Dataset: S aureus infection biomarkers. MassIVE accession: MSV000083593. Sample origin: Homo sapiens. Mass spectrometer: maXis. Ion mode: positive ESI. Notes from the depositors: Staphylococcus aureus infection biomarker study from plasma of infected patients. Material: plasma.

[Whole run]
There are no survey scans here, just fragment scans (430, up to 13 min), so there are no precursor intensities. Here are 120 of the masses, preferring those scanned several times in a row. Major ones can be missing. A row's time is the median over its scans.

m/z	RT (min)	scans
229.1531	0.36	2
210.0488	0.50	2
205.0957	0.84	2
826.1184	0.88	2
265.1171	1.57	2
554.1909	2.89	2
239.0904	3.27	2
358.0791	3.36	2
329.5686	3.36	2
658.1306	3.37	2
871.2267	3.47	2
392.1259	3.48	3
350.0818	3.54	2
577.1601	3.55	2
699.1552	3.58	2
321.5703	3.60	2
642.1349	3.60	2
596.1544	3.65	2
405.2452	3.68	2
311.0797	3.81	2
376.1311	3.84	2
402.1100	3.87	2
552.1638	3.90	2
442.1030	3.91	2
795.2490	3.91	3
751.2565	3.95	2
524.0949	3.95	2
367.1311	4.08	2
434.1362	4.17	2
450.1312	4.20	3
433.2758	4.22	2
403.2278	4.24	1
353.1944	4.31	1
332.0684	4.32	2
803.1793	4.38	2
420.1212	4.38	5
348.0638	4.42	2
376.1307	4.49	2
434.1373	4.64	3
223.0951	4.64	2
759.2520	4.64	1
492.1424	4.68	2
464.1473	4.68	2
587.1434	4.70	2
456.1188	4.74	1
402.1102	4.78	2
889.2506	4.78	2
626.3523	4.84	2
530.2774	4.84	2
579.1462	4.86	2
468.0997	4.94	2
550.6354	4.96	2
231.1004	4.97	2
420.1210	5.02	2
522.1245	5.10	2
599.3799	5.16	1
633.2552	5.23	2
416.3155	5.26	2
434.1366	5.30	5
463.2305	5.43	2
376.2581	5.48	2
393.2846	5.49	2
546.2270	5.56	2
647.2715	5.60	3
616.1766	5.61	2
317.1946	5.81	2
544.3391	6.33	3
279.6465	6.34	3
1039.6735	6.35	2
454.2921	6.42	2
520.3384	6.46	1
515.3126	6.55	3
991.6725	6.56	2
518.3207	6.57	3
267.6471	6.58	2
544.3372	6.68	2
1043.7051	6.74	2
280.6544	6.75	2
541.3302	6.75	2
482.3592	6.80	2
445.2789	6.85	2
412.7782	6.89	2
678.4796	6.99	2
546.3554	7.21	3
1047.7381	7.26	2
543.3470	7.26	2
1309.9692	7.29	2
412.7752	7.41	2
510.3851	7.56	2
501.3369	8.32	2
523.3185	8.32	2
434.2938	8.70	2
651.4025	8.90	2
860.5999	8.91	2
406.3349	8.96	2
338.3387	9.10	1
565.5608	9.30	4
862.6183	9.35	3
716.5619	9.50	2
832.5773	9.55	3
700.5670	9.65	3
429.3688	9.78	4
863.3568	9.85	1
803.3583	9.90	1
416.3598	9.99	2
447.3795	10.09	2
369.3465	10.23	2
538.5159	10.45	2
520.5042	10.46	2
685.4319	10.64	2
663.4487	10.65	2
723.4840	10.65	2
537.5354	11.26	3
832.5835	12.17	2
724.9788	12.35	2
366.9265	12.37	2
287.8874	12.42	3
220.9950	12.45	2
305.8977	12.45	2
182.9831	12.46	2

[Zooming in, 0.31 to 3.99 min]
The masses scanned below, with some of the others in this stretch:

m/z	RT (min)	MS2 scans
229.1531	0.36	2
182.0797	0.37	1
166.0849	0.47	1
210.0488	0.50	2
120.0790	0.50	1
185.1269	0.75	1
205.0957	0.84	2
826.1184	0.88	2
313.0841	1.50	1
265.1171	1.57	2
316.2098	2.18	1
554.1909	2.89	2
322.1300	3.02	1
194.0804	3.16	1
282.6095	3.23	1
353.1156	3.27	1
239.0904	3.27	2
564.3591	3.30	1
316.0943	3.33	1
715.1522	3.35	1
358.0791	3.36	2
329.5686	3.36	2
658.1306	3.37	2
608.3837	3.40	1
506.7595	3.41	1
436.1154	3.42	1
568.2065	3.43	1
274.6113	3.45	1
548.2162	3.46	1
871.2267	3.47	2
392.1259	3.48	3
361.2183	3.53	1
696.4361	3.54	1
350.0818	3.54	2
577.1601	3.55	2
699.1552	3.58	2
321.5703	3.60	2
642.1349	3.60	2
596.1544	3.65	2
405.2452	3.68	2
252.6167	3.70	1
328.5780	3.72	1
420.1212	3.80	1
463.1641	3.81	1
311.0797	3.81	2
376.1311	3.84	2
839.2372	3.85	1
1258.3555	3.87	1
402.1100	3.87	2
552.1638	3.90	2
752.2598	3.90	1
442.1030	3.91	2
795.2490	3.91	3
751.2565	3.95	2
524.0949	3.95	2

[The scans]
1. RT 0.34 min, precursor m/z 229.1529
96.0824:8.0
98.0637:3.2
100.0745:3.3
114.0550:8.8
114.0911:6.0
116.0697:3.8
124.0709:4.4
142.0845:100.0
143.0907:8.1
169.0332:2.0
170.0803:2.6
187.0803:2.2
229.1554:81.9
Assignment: Tentatively Tmap, CC(C(=O)N1CCCC1C(=O)[O-])[N+](C)(C)C (C11H21N2O3, [M]+).
Candidates, with the chance of each: Tmap, CC(C(=O)N1CCCC1C(=O)[O-])[N+](C)(C)C as [M]+ (0.69); C[N+](C)(C)CCC(=O)N1CCCC1C(=O)O as [M]+ (in silico) (0.03); none of these (0.28)
Peaks: m/z 229.1554 C11H21N2O3+ (precursor); m/z 142.0845 C7H12NO2+; m/z 114.0911 C6H12NO+; m/z 114.0550 C5H8NO2+

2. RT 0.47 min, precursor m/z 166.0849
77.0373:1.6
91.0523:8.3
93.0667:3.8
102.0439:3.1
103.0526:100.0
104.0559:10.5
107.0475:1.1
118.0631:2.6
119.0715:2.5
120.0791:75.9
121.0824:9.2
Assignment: Tentatively Phenylalanine, NC(Cc1ccccc1)C(=O)O (C9H11NO2, [M+H]+).
Candidates for C9H11NO2 [M+H]+, with the chance of each: Phenylalanine, NC(Cc1ccccc1)C(=O)O (0.68); none of these (0.32)
Peaks: m/z 120.0791 C8H10N+; m/z 103.0526 C8H7+; m/z 91.0523 C7H7+

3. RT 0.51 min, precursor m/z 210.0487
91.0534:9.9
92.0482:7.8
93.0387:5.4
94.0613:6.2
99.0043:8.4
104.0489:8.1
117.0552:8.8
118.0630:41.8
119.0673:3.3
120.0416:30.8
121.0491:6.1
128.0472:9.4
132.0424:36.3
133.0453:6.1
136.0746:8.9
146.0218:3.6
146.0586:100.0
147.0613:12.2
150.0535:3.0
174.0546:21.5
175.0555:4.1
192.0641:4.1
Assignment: Appears at about the same time as scan 2, and together they fit one molecule, C9H11NO2, as [M+H]+ there and [M+2Na-H]+ here. From this scan alone: Best ion formula, uncertain: C6H9N3NaO4+. Another ion of the same compound would help confirm this. Some main peaks are unassigned, so the spectrum may be mixed.

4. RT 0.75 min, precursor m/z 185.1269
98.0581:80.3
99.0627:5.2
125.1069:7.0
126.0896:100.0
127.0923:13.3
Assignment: Likely N-[3-(2-oxopyrrolidin-1-yl)propyl]acetamide, CC(=O)NCCCN1CCCC1=O (C9H16N2O2, [M+H]+).
Candidates for C9H16N2O2 [M+H]+, with the chance of each: N-[3-(2-oxopyrrolidin-1-yl)propyl]acetamide, CC(=O)NCCCN1CCCC1=O (0.77); none of these (0.23)
Peaks: m/z 126.0896 C7H12NO+ from *CCCN1CCCC1=O; m/z 125.1069 C7H13N2+; m/z 98.0581 C5H8NO+

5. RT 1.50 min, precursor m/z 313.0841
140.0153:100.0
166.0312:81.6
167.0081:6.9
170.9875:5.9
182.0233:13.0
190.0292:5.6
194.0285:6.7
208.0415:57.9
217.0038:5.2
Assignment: Likely Acetaminophen mercapturate, CC(=O)Nc1ccc(O)c(SCC(NC(C)=O)C(=O)O)c1 (C13H16N2O5S, [M+H]+). Class: Carboxylic acids and derivatives.
Candidates for C13H16N2O5S [M+H]+, with the chance of each: Acetaminophen mercapturate, CC(=O)Nc1ccc(O)c(SCC(NC(C)=O)C(=O)O)c1 (0.78); none of these (0.22)
Peaks: m/z 208.0415 C10H10NO2S+; m/z 190.0292 C10H8NOS+; m/z 166.0312 C8H8NOS+; m/z 140.0153 C6H6NOS+

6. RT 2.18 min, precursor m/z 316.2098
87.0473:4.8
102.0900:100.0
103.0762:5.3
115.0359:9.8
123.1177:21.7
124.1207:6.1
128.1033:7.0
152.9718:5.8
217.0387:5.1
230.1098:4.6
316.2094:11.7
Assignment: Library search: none. No confident formula. Low-mass fragments fit 123.1177 C9H15+, 103.0762 C5H11O2+.

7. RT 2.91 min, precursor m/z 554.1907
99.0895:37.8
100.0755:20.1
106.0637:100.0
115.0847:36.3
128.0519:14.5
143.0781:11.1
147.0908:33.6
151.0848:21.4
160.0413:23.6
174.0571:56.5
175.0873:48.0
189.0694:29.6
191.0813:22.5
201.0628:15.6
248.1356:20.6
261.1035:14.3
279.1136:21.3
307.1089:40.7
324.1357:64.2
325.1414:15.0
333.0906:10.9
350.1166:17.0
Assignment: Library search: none. No confident formula. Low-mass fragments fit 115.0847 C5H11N2O+, 99.0895 C5H11N2+.

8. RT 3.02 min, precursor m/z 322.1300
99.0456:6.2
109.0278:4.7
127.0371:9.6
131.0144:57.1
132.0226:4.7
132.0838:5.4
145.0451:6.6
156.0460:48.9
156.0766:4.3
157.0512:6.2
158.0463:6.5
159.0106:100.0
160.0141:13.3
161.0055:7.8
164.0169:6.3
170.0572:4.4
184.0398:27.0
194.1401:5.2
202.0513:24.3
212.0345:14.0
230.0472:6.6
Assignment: Best ion formula, uncertain: C13H24NO6S+.
Peaks: m/z 202.0513 C8H12NO3S+; m/z 170.0572 C11H8NO+; m/z 159.0106 C6H7O3S+; m/z 156.0460 C7H10NOS+; m/z 132.0838 C6H14NS+; m/z 131.0144 C5H7O2S+; m/z 127.0371 C6H7O3+; m/z 109.0278 C6H5O2+

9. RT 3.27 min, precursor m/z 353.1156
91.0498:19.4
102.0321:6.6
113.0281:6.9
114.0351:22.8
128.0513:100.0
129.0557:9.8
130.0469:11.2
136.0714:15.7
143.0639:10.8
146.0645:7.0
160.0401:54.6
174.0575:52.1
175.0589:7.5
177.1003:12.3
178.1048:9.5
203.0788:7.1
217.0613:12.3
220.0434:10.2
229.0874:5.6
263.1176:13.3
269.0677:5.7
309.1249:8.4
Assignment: Tentatively Benzylpenicilloic acid, CC1(C)SC(C(NC(=O)Cc2ccccc2)C(=O)O)NC1C(=O)O (C16H20N2O5S, [M+H]+). Class: Carboxylic acids and derivatives.
Candidates for C16H20N2O5S [M+H]+, with the chance of each: Benzylpenicilloic acid, CC1(C)SC(C(NC(=O)Cc2ccccc2)C(=O)O)NC1C(=O)O (0.66); CC1(C)C(C(=O)O)N2C(=O)C(NC(=O)Cc3ccccc3)C2[SH]1O (0.07); none of these (0.27)
Peaks: m/z 309.1249 C15H21N2O3S+; m/z 263.1176 C14H19N2OS+; m/z 229.0874 C11H17O3S+; m/z 220.0434 C11H10NO2S+; m/z 203.0788 C11H11N2O2+; m/z 178.1048 C7H16NO4+; m/z 177.1003 C10H13N2O+; m/z 174.0575 C7H12NO2S+; m/z 160.0401 C6H10NO2S+; m/z 143.0639 C6H11N2S+; m/z 130.0469 C5H8NO3+; m/z 128.0513 C6H10NS+; m/z 114.0351 C5H8NS+; m/z 102.0321 C7H4N+; m/z 91.0498 C2H7N2O2+

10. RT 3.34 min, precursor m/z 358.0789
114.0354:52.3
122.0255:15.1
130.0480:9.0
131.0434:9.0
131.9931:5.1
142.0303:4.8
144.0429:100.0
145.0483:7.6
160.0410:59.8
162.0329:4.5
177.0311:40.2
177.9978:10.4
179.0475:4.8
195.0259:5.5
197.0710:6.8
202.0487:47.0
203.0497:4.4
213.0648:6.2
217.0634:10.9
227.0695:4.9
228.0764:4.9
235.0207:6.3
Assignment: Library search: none. No confident formula.

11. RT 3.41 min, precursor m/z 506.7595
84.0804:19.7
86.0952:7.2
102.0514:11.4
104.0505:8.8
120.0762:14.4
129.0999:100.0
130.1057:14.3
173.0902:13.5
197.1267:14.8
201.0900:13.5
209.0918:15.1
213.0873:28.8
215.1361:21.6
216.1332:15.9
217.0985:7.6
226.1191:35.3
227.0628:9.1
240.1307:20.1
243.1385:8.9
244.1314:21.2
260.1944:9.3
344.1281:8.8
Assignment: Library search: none. No confident formula. Low-mass fragments fit 86.0952 C5H12N+, 84.0804 C5H10N+. Possible markers: 84.0804 (lysine or pipecolate immonium).

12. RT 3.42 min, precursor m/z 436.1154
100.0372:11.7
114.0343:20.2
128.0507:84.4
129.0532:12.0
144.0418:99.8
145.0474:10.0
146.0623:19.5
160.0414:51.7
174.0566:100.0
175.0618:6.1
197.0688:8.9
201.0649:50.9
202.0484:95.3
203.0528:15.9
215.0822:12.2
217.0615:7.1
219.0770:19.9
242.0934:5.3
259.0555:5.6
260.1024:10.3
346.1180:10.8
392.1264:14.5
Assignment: Ion C19H22N3O7S+, likely [M+H]+ of C19H21N3O7S; structure open.
Candidates for C19H21N3O7S [M+H]+, with the chance of each: CC1(C)SC(C(NC(=O)c2c(-c3ccccc3)noc2CO)C(=O)O)NC1C(=O)O (in silico) (0.12); CC1(C)SC(C(NC(=O)c2c(CC(=O)O)[nH]c3ccccc23)C(=O)O)NC1C(=O)O (in silico) (0.07); none of these (0.81)
Peaks: m/z 392.1264 C18H22N3O5S+; m/z 346.1180 C17H20N3O3S+; m/z 201.0649 C11H9N2O2+; m/z 197.0688 C12H9N2O+; m/z 174.0566 C7H12NO2S+; m/z 160.0414 C6H10NO2S+; m/z 146.0623 C6H12NOS+; m/z 144.0418 C9H6NO+; m/z 128.0507 C6H10NS+; m/z 100.0372 C4H6NO2+

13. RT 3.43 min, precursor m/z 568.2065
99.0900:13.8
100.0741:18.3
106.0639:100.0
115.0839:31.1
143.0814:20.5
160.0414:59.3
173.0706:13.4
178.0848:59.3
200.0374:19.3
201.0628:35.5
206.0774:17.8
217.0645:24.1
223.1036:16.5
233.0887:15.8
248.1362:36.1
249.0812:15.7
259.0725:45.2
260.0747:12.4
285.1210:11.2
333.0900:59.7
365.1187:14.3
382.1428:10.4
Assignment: Best ion formula, uncertain: C24H34N5O9S+.
Peaks: m/z 178.0848 C10H12NO2+; m/z 173.0706 C10H9N2O+; m/z 160.0414 C6H10NO2S+; m/z 143.0814 C6H11N2O2+; m/z 106.0639 C7H8N+; m/z 100.0741 C5H10NO+; m/z 99.0900 C5H11N2+

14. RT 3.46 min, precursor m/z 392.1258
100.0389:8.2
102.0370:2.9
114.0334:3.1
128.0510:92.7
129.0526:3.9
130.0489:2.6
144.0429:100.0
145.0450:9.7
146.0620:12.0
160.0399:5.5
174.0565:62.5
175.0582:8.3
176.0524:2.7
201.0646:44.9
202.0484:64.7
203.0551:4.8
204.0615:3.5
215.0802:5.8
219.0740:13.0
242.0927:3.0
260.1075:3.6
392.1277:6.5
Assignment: Ion C18H22N3O5S+, likely [M+H]+ of C18H21N3O5S; structure open. Class: Carboxylic acids and derivatives.
Candidates for C18H21N3O5S [M+H]+, with the chance of each: CC1(C)SC(CNC(=O)c2c(-c3ccccc3)noc2CO)NC1C(=O)O (in silico) (0.21); none of these (0.79)
Peaks: m/z 392.1277 C18H22N3O5S+ (precursor); m/z 219.0740 C11H11N2O3+; m/z 215.0802 C12H11N2O2+; m/z 201.0646 C11H9N2O2+; m/z 174.0565 C7H12NO2S+; m/z 146.0620 C6H12NOS+; m/z 144.0429 C9H6NO+; m/z 128.0510 C6H10NS+; m/z 100.0389 C4H6NO2+

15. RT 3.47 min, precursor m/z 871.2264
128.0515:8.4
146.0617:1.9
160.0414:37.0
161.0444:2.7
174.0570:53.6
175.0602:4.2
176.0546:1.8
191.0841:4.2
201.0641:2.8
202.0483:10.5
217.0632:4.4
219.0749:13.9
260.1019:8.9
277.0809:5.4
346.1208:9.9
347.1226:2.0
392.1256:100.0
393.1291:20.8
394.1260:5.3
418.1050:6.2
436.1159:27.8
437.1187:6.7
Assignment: Elutes with scan 12, and the two masses fit one molecule, C19H21N3O7S, as [M+H]+ there and [2M+H]+ here. That would make the ion C38H43N6O14S2+.
Peaks: m/z 219.0749 C11H11N2O3+; m/z 174.0570 C7H12NO2S+; m/z 160.0414 C6H10NO2S+; m/z 128.0515 C6H10NS+

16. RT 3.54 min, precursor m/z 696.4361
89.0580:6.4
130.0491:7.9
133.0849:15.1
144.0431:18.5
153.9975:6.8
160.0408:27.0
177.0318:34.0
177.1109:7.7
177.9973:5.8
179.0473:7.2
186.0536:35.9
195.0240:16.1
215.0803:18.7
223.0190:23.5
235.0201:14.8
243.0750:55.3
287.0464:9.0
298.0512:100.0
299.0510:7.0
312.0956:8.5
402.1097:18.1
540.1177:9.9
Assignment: Best ion formula, uncertain: C30H66NO16+. This scan alone may not settle the call.
Peaks: m/z 298.0512 C12H12NO8+; m/z 235.0201 C11H7O6+; m/z 186.0536 C11H8NO2+; m/z 179.0473 C13H7O+; m/z 177.9973 C4H4NO7+; m/z 177.1109 C8H17O4+; m/z 153.9975 C2H4NO7+; m/z 133.0849 C6H13O3+; m/z 89.0580 C4H9O2+

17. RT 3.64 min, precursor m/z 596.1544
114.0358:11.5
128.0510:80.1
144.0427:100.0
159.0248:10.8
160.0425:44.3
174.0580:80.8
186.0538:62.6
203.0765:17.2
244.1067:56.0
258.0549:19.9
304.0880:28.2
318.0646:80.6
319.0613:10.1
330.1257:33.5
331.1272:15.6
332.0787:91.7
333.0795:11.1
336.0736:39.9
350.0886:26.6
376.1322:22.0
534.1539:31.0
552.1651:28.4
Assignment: Ion C25H30N3O12S+, likely [M+H]+ of C25H29N3O12S; structure open.
Candidates for C25H29N3O12S [M+H]+, with the chance of each: Cc1onc(-c2ccccc2)c1C(=O)NC(C(=O)O)C1NC(C(=O)OC2OC(C(=O)O)C(O)C(O)C2O)C(C)(C)S1 (in silico) (0.17); none of these (0.83)
Peaks: m/z 552.1651 C24H30N3O10S+; m/z 174.0580 C7H12NO2S+; m/z 160.0425 C6H10NO2S+; m/z 144.0427 C9H6NO+; m/z 128.0510 C6H10NS+; m/z 114.0358 C5H8NS+

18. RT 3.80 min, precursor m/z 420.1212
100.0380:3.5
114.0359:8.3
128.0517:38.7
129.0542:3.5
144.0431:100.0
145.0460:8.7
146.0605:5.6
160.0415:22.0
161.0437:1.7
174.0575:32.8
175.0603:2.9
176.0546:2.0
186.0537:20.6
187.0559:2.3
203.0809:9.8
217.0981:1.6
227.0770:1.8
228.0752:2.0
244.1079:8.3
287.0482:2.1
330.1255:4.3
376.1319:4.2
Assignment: Likely Cc1onc(-c2ccccc2)c1C(=O)NC(C(=O)O)C1NC(C(=O)O)C(C)(C)S1 (C19H21N3O6S, [M+H]+).
Candidates for C19H21N3O6S [M+H]+, with the chance of each: Cc1onc(-c2ccccc2)c1C(=O)NC(C(=O)O)C1NC(C(=O)O)C(C)(C)S1 (0.86); none of these (0.14)
Peaks: m/z 376.1319 C18H22N3O4S+; m/z 330.1255 C17H20N3O2S+; m/z 174.0575 C7H12NO2S+; m/z 160.0415 C6H10NO2S+ from *C1NC(C(=O)O)C(C)(C)S1; m/z 144.0431 C9H6NO+; m/z 128.0517 C6H10NS+; m/z 114.0359 C5H8NS+

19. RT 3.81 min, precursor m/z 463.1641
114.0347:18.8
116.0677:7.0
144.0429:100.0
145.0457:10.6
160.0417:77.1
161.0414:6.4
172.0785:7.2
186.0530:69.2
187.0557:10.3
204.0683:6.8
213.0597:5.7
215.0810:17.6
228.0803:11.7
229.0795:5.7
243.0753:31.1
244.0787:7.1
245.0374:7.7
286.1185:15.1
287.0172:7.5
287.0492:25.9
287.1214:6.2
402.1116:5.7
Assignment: Best ion formula, uncertain: C21H27N4O6S+.
Candidates for C21H26N4O6S [M+H]+, with the chance of each: Cc1onc(-c2ccccc2)c1C(=O)NC(C(=O)NCCO)C1NC(C(=O)O)C(C)(C)S1 (in silico) (0.13); none of these (0.87)
Peaks: m/z 402.1116 C19H20N3O5S+; m/z 213.0597 C7H9N4O4+; m/z 204.0683 C8H14NO3S+; m/z 172.0785 C8H14NOS+; m/z 160.0417 C6H10NO2S+; m/z 144.0429 C9H6NO+

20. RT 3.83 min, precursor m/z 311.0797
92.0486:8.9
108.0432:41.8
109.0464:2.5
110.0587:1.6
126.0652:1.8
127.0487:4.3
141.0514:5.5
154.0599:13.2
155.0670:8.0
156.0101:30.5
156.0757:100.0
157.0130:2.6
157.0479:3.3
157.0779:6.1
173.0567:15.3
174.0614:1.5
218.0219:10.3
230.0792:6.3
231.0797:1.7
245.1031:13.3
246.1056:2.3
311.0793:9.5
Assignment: Likely Sulfadimethoxine, COc1cc(NS(=O)(=O)c2ccc(N)cc2)nc(OC)n1 (C12H14N4O4S, [M+H]+).
Candidates for C12H14N4O4S [M+H]+, with the chance of each: Sulfadimethoxine, COc1cc(NS(=O)(=O)c2ccc(N)cc2)nc(OC)n1 (0.78); sulphamoprine, COc1cc(OC)nc(NS(=O)(=O)c2ccc(N)cc2)n1 (0.09); Sulfadoxine, COc1ncnc(NS(=O)(=O)c2ccc(N)cc2)c1OC (0.05); none of these (0.08)
Peaks: m/z 311.0793 C12H15N4O4S+ (precursor); m/z 245.1031 C12H13N4O2+; m/z 218.0219 C6H8N3O4S+ from *S(=O)(=O)Nc1cc(OC)nc(OC)n1; m/z 156.0757 C6H10N3O2+ from *Nc1cc(OC)nc(OC)n1; m/z 156.0101 C6H6NO2S+ from *S(=O)(=O)c1ccc(N)cc1; m/z 154.0599 C6H8N3O2+ from *Nc1cc(OC)nc(OC)n1; m/z 127.0487 C5H7N2O2+; m/z 108.0432 C6H6NO+; m/z 92.0486 C6H6N+ from *c1ccc(N)cc1

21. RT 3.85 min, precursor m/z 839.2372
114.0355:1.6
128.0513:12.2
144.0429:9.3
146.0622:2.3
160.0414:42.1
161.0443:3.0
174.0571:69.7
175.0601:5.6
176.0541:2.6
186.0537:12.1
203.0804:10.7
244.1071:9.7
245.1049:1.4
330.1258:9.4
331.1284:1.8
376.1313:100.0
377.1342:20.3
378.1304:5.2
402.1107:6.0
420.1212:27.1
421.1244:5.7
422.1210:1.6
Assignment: Comes out with scan 18, and the two masses fit one molecule, C19H21N3O6S, as [M+H]+ there and [2M+H]+ here. Tentatively Cc1onc(-c2ccccc2)c1C(=O)NC(C(=O)O)C1NC(C(=O)O)C(C)(C)S1 (C19H21N3O6S, [2M+H]+). Another ion of the same compound would help confirm this.
Peaks: m/z 203.0804 C11H11N2O2+; m/z 174.0571 C7H12NO2S+; m/z 160.0414 C6H10NO2S+; m/z 144.0429 C9H6NO+; m/z 128.0513 C6H10NS+

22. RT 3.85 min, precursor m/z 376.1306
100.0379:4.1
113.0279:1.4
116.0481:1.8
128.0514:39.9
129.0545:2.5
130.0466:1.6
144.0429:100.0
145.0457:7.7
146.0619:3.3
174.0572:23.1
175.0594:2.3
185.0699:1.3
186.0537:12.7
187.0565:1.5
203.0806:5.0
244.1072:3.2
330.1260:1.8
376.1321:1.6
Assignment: Composition C18H22N3O4S+; not identified further. Class: Carboxylic acids and derivatives.
Peaks: m/z 376.1321 C18H22N3O4S+ (precursor); m/z 203.0806 C11H11N2O2+; m/z 174.0572 C7H12NO2S+; m/z 144.0429 C9H6NO+; m/z 128.0514 C6H10NS+; m/z 100.0379 C4H6NO2+

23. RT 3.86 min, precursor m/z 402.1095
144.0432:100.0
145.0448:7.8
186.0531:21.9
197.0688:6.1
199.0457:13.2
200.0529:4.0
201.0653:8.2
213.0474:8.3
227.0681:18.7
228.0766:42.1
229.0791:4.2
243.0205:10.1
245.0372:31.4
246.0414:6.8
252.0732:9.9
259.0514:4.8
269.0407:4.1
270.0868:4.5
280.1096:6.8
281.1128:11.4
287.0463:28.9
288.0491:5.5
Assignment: Likely oxacillin, Cc1onc(-c2ccccc2)c1C(=O)NC1C(=O)N2C1SC(C)(C)C2C(=O)O or a close isomer (C19H19N3O5S, [M+H]+).
Candidates for C19H19N3O5S [M+H]+, with the chance of each: oxacillin, Cc1onc(-c2ccccc2)c1C(=O)NC1C(=O)N2C1SC(C)(C)C2C(=O)O (0.31); Cc1onc(-c2ccccc2)c1C1=NC(C(=O)O)C2SC(C)(C)C(C(=O)O)N12 (0.28); none of these (0.41)
Peaks: m/z 269.0407 C15H9O5+; m/z 259.0514 C13H11N2O2S+; m/z 252.0732 C14H10N3O2+; m/z 243.0205 C12H7N2O2S+; m/z 197.0688 C12H9N2O+; m/z 144.0432 C9H6NO+

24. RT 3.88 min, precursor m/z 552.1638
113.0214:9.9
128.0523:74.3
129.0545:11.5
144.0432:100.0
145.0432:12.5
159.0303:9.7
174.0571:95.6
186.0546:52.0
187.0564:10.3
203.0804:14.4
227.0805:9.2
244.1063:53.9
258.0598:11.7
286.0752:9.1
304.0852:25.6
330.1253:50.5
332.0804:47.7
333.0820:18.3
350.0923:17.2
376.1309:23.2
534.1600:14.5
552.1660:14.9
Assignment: Ion C24H30N3O10S+, likely [M+H]+ of C24H29N3O10S; structure open.
Candidates for C24H29N3O10S [M+H]+, with the chance of each: Cc1onc(-c2ccccc2)c1C(=O)NCC1NC(C(=O)OC2OC(C(=O)O)C(O)C(O)C2O)C(C)(C)S1 (in silico) (0.15); Cc1onc(-c2ccccc2)c1C(=O)NC(C(=O)O)C1NC(C(=O)OC2OCC(O)C(O)C2O)C(C)(C)S1 (in silico) (0.04); none of these (0.81)
Peaks: m/z 552.1660 C24H30N3O10S+ (precursor); m/z 244.1063 C13H14N3O2+; m/z 203.0804 C11H11N2O2+; m/z 174.0571 C7H12NO2S+; m/z 145.0432 C5H9N2OS+; m/z 144.0432 C9H6NO+; m/z 128.0523 C6H10NS+; m/z 113.0214 C5H5O3+

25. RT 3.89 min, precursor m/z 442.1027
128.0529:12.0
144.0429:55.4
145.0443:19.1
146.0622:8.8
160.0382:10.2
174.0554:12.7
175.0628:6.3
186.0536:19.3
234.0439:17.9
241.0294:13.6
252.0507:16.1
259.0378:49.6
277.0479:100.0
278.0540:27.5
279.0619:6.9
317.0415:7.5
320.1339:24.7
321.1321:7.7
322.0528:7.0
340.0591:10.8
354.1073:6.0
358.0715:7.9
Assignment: Tentatively Cc1onc(-c2ccccc2)c1C(=O)NC(C(=O)O)C1NC(C(=O)O)C(C)(C)S1 (C19H21N3O6S, [M+Na]+). Another ion of the same compound would help confirm this.
Peaks: m/z 321.1321 C17H21O6+; m/z 320.1339 C17H19N3NaO2+; m/z 146.0622 C6H12NOS+; m/z 128.0529 C6H10NS+

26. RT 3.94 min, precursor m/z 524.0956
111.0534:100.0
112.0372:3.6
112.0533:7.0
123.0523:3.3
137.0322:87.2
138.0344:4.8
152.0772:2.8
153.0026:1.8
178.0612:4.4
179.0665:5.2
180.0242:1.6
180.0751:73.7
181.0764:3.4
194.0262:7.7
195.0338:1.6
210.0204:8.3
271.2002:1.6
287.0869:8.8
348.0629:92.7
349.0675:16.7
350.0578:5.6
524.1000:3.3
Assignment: Ion C21H22N3O11S+, likely [M+H]+ of C21H21N3O11S; structure open.
Candidates for C21H21N3O11S [M+H]+, with the chance of each: CN1C(C(=O)Nc2ccc(OC3OC(C(=O)O)C(O)C(O)C3O)cn2)=C(O)c2ccccc2S1(=O)=O (in silico) (0.19); none of these (0.81)
Peaks: m/z 348.0629 C15H14N3O5S+; m/z 180.0751 C8H10N3O2+; m/z 179.0665 C5H11N2O5+; m/z 137.0322 C6H5N2O2+; m/z 111.0534 C5H7N2O+

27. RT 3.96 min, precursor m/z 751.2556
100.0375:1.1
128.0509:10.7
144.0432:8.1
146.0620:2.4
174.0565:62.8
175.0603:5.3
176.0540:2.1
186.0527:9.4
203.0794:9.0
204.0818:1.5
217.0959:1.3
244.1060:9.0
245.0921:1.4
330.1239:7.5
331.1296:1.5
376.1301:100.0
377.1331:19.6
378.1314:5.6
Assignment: Tentatively Cc1onc(-c2ccccc2)c1C(=O)NCC1NC(C(=O)O)C(C)(C)S1 (C18H21N3O4S, [2M+H]+). Another ion of the same compound would help confirm this.
Peaks: m/z 203.0794 C11H11N2O2+; m/z 174.0565 C7H12NO2S+; m/z 144.0432 C9H6NO+; m/z 128.0509 C6H10NS+

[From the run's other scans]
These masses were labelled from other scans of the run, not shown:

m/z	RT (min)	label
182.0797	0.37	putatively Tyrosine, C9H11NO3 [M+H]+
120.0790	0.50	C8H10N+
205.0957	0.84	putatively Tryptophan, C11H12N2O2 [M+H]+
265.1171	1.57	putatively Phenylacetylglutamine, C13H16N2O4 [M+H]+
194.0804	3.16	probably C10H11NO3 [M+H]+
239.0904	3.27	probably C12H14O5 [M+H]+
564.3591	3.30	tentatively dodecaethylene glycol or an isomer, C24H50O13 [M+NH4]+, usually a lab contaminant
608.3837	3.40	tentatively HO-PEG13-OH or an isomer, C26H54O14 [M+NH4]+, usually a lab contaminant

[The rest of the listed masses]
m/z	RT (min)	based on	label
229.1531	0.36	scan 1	tentatively Tmap, C11H21N2O3 [M]+
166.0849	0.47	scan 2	tentatively Phenylalanine, C9H11NO2 [M+H]+
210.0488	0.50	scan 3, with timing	tentatively C6H9N3NaO4+ (the spectrum may be mixed), though it may just be [M+2Na-H]+ of the molecule that gives 166.0849 (tentatively Phenylalanine)
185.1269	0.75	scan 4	likely N-[3-(2-oxopyrrolidin-1-yl)propyl]acetamide, C9H16N2O2 [M+H]+
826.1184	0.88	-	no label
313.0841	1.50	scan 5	likely Acetaminophen mercapturate, C13H16N2O5S [M+H]+
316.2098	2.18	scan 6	no label
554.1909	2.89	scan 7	no label
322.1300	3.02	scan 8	tentatively C13H24NO6S+
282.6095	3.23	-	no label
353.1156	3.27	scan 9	tentatively Benzylpenicilloic acid, C16H20N2O5S [M+H]+
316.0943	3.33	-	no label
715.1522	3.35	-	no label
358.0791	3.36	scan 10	no label
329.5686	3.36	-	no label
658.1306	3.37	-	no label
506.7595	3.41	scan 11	no label
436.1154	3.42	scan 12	probably C19H21N3O7S [M+H]+
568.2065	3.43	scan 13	tentatively C24H34N5O9S+
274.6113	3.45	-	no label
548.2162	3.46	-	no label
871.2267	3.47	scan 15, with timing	probably [2M+H]+ of the molecule that gives 436.1154 (C19H21N3O7S)
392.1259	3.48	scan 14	probably C18H21N3O5S [M+H]+
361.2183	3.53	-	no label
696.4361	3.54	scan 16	tentatively C30H66NO16+
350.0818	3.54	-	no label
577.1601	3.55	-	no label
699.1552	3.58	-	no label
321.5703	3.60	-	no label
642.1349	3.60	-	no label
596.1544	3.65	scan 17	probably C25H29N3O12S [M+H]+
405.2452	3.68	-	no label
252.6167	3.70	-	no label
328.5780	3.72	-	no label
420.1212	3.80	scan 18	likely Cc1onc(-c2ccccc2)c1C(=O)NC(C(=O)O)C1NC(C(=O)O)C(C)(C)S1, C19H21N3O6S [M+H]+
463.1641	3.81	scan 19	tentatively C21H27N4O6S+
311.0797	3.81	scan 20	likely Sulfadimethoxine, C12H14N4O4S [M+H]+, often an added standard
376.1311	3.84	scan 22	C18H22N3O4S+
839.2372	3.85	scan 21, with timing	probably [2M+H]+ of the molecule that gives 420.1212 (C19H21N3O6S)
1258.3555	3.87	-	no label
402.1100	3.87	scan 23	likely oxacillin or an isomer, C19H19N3O5S [M+H]+
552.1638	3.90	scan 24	probably C24H29N3O10S [M+H]+
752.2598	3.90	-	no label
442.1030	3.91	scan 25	tentatively Cc1onc(-c2ccccc2)c1C(=O)NC(C(=O)O)C1NC(C(=O)O)C(C)(C)S1, C19H21N3O6S [M+Na]+
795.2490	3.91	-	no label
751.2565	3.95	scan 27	tentatively Cc1onc(-c2ccccc2)c1C(=O)NCC1NC(C(=O)O)C(C)(C)S1, C18H21N3O4S [2M+H]+
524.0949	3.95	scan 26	probably C21H21N3O11S [M+H]+

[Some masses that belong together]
- At 3.42 min, 2 masses probably come from one molecule, C19H21N3O7S: 436.1154 [M+H]+ and 871.2267 [2M+H]+.
- At 3.80 min, 2 masses probably come from one molecule, likely Cc1onc(-c2ccccc2)c1C(=O)NC(C(=O)O)C1NC(C(=O)O)C(C)(C)S1 (C19H21N3O6S): 420.1212 [M+H]+ and 839.2372 [2M+H]+.